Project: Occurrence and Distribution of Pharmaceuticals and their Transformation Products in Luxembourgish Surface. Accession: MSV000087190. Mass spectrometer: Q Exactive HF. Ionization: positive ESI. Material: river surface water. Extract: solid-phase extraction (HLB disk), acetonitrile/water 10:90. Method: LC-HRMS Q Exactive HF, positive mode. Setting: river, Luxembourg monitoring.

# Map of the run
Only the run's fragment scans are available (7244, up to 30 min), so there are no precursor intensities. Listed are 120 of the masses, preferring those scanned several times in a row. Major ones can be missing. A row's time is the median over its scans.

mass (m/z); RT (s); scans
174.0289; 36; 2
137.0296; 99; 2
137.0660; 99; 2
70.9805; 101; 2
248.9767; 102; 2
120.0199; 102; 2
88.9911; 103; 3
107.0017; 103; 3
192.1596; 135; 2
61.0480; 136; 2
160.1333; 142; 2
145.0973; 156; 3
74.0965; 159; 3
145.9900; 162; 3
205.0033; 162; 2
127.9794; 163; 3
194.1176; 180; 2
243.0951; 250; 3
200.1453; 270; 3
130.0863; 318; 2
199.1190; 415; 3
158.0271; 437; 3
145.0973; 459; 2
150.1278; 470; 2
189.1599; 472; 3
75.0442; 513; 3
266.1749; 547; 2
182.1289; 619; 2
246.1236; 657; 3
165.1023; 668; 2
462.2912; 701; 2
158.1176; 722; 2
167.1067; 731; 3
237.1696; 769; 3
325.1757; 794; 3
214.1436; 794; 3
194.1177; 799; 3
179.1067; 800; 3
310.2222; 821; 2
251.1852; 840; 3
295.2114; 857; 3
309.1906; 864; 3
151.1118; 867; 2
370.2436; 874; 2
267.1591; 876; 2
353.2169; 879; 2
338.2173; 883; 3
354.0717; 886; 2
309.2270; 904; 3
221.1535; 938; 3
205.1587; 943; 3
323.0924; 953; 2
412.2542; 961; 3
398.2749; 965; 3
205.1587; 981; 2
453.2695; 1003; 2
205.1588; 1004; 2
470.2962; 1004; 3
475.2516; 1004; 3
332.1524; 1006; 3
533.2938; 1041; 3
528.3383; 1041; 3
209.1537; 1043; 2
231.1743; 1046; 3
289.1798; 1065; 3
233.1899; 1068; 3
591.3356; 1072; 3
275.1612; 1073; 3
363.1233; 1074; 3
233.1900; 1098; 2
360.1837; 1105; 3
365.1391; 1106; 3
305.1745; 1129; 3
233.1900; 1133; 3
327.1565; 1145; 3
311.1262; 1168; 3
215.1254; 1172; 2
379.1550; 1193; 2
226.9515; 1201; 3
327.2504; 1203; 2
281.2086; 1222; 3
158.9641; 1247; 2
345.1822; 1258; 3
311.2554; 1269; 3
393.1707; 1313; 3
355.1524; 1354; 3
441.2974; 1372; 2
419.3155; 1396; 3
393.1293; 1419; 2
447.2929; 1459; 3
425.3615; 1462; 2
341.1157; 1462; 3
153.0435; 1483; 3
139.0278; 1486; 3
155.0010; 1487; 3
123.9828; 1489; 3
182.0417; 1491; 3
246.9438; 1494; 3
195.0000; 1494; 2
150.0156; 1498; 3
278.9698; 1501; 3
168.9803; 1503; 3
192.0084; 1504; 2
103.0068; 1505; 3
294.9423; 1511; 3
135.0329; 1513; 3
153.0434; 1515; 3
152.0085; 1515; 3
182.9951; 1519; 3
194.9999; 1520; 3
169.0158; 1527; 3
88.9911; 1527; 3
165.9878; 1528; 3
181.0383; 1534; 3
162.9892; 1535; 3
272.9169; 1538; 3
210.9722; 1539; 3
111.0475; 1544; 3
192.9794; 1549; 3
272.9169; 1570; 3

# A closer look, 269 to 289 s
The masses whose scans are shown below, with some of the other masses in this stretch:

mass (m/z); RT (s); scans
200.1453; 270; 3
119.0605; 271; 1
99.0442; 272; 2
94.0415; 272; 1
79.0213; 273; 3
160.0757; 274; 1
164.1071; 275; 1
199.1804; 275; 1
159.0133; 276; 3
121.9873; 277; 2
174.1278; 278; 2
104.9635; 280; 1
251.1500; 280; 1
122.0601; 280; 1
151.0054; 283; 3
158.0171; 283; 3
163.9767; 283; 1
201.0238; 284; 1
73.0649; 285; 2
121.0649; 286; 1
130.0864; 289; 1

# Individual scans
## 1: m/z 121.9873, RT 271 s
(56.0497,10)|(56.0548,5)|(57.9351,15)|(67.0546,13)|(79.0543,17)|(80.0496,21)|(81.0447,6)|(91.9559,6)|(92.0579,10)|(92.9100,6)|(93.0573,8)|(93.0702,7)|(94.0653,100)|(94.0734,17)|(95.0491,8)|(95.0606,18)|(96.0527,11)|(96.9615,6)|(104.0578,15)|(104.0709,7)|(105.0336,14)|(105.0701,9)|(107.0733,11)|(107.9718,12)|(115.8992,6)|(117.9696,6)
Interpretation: No confident formula. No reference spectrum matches.

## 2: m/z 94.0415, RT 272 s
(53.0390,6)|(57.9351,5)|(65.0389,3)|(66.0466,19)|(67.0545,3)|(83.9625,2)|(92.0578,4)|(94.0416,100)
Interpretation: Neutral losses: CO to 66.0466. Low-mass fragments fit 65.0389 C5H5+, 53.0390 C4H5+. No confident formula. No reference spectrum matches.

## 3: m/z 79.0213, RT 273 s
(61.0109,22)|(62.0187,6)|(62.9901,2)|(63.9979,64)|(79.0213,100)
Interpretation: Dimethyl sulfoxide, C[S+](C)[O-]; C2H6OS, [M+H]+. No standard was run.
Chance of each structure for C2H6OS [M+H]+:
  Dimethyl sulfoxide, C[S+](C)[O-] 0.90
  other 0.10
Fragment ions:
  61.0109 C2H5S+ loss of H2O
  79.0213 precursor

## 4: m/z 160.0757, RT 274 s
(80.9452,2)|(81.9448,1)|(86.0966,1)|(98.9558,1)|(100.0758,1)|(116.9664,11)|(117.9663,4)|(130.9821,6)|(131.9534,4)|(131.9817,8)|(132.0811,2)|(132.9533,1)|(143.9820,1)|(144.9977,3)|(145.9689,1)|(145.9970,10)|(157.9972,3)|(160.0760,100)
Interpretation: Neutral losses: CO to 132.0811. Low-mass fragments fit 132.0811 C9H10N+, 86.0966 C5H12N+. No confident formula. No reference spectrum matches.

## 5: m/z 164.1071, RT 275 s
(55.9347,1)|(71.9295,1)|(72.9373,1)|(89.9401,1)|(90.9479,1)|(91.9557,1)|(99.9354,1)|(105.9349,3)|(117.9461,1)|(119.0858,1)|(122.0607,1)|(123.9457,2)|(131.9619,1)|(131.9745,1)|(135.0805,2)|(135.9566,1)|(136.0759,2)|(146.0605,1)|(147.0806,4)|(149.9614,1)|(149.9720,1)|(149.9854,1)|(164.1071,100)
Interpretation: Likely formula C10H13NO ([M+H]+, ion C10H14NO+).

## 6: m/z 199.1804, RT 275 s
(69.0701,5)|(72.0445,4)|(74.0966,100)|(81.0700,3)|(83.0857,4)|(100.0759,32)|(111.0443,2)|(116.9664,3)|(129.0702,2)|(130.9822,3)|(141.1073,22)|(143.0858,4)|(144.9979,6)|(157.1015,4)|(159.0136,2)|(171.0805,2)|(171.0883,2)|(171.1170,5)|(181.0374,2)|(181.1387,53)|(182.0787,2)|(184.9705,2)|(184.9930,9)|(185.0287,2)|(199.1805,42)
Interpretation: Likely formula C11H22N2O ([M+H]+, ion C11H23N2O+). Class: Organic carbonic acids and derivatives. This scan alone may not settle the call.
Chance of each structure for C11H22N2O [M+H]+:
  3-cyclohexyl-1,1-diethylurea, CCN(CC)C(=O)NC1CCCCC1 0.18
  other 0.82
Fragment ions:
  69.0701 C5H9+
  74.0966 C4H12N+
  83.0857 C6H11+
  100.0759 C5H10NO+ loss of C6H13N
  199.1805 precursor

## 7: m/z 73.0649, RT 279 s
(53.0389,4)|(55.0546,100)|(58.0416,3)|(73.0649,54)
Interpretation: Likely formula C4H8O ([M+H]+, ion C4H9O+).
Chance of each structure for C4H8O [M+H]+:
  Butanone, CCC(C)=O 0.47
  2-methylpropanal, CC(C)C=O 0.11
  other 0.42
Fragment ions:
  55.0546 C4H7+ loss of H2O
  73.0649 precursor

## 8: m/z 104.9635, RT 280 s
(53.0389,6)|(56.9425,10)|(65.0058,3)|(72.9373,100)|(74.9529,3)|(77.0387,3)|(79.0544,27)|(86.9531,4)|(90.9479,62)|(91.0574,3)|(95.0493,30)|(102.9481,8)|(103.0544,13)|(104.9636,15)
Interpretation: Probably not a sample metabolite as such: iron adduct ion, FeCH5O2+.

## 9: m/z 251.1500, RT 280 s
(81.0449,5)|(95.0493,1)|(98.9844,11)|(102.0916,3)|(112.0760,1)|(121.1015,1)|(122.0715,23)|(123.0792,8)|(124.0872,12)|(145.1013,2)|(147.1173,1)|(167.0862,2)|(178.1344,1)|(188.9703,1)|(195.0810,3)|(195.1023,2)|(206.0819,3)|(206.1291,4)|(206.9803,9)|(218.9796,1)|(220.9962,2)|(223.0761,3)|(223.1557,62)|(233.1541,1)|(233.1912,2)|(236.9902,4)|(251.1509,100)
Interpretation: Neutral losses: CO to 223.1557. Ranked ion formulas (unconfirmed): C12H19N4O2+, score 0.76. The first would be C12H18N4O2 as [M+H]+. Under C12H19N4O2+: peaks explained: 223.1557 C11H19N4O+, 206.1291 C11H16N3O+, 124.0872 C6H10N3+, 122.0715 C6H8N3+, 102.0916 C5H12NO+, 81.0449 C4H5N2+. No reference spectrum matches.

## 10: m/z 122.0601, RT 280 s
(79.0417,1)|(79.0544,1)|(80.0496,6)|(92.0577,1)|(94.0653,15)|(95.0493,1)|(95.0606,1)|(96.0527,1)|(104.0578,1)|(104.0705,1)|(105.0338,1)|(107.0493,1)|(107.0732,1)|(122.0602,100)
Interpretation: Composition C7H8NO+; not identified further.
Fragment ions:
  79.0544 C6H7+ loss of HNCO
  80.0496 C5H6N+ loss of C2H2O
  94.0653 C6H8N+ loss of CO
  95.0493 C6H7O+ loss of HCN
  105.0338 C7H5O+ loss of NH3
  122.0602 precursor

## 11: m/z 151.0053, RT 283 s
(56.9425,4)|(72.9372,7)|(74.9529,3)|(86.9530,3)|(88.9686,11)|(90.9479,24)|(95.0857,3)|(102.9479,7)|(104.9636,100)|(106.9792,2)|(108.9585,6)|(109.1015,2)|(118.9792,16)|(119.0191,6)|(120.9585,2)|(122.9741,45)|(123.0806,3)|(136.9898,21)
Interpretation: Likely inorganic or metal-containing ion.

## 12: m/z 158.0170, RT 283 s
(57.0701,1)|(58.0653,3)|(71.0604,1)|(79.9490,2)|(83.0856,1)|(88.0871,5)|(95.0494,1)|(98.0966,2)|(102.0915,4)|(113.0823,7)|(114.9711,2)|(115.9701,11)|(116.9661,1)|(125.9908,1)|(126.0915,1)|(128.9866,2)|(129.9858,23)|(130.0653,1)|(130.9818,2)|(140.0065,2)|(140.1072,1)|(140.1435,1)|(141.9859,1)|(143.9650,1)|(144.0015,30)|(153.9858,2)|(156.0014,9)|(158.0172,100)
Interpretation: Likely metal adduct ion.

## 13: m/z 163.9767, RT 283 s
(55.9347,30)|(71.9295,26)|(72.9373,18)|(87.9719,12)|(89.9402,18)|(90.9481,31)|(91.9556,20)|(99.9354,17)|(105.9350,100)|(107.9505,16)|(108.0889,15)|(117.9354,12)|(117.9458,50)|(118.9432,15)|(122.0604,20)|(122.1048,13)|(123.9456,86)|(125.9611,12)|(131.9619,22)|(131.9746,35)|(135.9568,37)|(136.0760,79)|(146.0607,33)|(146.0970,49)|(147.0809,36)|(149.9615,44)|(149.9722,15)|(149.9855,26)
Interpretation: Likely inorganic or metal-containing ion.

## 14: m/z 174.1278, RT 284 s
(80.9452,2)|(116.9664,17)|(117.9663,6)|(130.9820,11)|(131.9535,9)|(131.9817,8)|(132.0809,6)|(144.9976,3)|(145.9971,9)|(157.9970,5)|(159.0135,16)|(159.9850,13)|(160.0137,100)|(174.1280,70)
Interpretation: Ion formula probably C12H16N+. This ion alone may not settle the call. Much of the strong signal is not assigned to this ion.

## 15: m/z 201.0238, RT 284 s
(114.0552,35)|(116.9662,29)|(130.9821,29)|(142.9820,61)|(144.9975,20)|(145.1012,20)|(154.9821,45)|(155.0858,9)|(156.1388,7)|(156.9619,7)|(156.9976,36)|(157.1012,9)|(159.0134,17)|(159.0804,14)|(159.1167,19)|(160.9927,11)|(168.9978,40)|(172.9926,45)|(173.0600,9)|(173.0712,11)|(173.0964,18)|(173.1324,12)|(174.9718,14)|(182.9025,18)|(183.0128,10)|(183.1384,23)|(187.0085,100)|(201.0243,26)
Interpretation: Neutral losses: C2H4 to 172.9926, CH4O to 168.9978, C2H2O to 159.0134, C2H6O to 154.9821. No confident formula. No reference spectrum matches.

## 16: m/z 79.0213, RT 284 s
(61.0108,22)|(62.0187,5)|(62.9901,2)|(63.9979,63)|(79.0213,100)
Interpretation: Dimethyl sulfoxide, C[S+](C)[O-]; C2H6OS, [M+H]+. No standard was run.
Chance of each structure for C2H6OS [M+H]+:
  Dimethyl sulfoxide, C[S+](C)[O-] 0.90
  other 0.10
Fragment ions:
  61.0108 C2H5S+ loss of H2O
  79.0213 precursor

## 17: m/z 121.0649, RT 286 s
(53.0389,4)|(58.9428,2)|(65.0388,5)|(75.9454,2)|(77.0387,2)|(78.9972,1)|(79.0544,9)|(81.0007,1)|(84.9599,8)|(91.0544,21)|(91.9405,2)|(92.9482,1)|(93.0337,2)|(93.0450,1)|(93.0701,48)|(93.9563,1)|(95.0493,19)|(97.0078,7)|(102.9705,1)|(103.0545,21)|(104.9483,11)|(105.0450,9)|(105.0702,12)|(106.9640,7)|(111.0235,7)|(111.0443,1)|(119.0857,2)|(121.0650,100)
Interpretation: Composition C8H9O+; not identified further.
Fragment ions:
  53.0389 C4H5+ loss of C4H4O
  65.0388 C5H5+ loss of C3H4O
  79.0544 C6H7+ loss of C2H2O
  91.0544 C7H7+ loss of CH2O
  93.0337 C6H5O+ loss of C2H4
  93.0701 C7H9+ loss of CO
  95.0493 C6H7O+ loss of C2H2
  103.0545 C8H7+ loss of H2O
  121.0650 precursor

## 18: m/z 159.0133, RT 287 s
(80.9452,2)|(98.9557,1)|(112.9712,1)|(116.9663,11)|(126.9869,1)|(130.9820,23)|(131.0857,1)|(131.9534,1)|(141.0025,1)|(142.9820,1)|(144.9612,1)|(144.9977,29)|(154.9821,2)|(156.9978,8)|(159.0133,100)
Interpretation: Likely inorganic or metal-containing ion. This scan alone may not settle the call.

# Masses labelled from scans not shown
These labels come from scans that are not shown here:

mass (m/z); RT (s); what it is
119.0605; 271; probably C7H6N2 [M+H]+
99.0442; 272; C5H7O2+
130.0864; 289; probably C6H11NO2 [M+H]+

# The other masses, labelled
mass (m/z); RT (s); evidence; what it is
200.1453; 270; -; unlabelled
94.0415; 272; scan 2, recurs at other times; unlabelled (perhaps background, or a peak's tail)
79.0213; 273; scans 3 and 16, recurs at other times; Dimethyl sulfoxide, C2H6OS [M+H]+, usually a lab contaminant (perhaps background, or a peak's tail)
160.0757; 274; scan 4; unlabelled
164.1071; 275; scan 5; probably C10H13NO [M+H]+
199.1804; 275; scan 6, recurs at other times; probably C11H22N2O [M+H]+ (perhaps background, or a peak's tail)
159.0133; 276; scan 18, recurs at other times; probably an inorganic or metal-containing ion (perhaps background, or a peak's tail)
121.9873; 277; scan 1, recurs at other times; unlabelled (perhaps background, or a peak's tail)
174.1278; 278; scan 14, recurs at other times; tentatively C12H16N+ (the spectrum may be mixed) (perhaps background, or a peak's tail)
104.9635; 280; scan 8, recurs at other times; probably an iron adduct ion (perhaps background, or a peak's tail)
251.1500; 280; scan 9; unlabelled
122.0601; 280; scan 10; C7H8NO+
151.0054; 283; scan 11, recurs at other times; probably an inorganic or metal-containing ion (perhaps background, or a peak's tail)
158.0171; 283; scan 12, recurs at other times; probably a metal adduct ion (perhaps background, or a peak's tail)
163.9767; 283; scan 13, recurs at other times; probably an inorganic or metal-containing ion (perhaps background, or a peak's tail)
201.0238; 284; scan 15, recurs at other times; unlabelled (perhaps background, or a peak's tail)
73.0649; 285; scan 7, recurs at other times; probably C4H8O [M+H]+ (perhaps background, or a peak's tail)
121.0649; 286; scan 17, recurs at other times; C8H9O+ (perhaps background, or a peak's tail)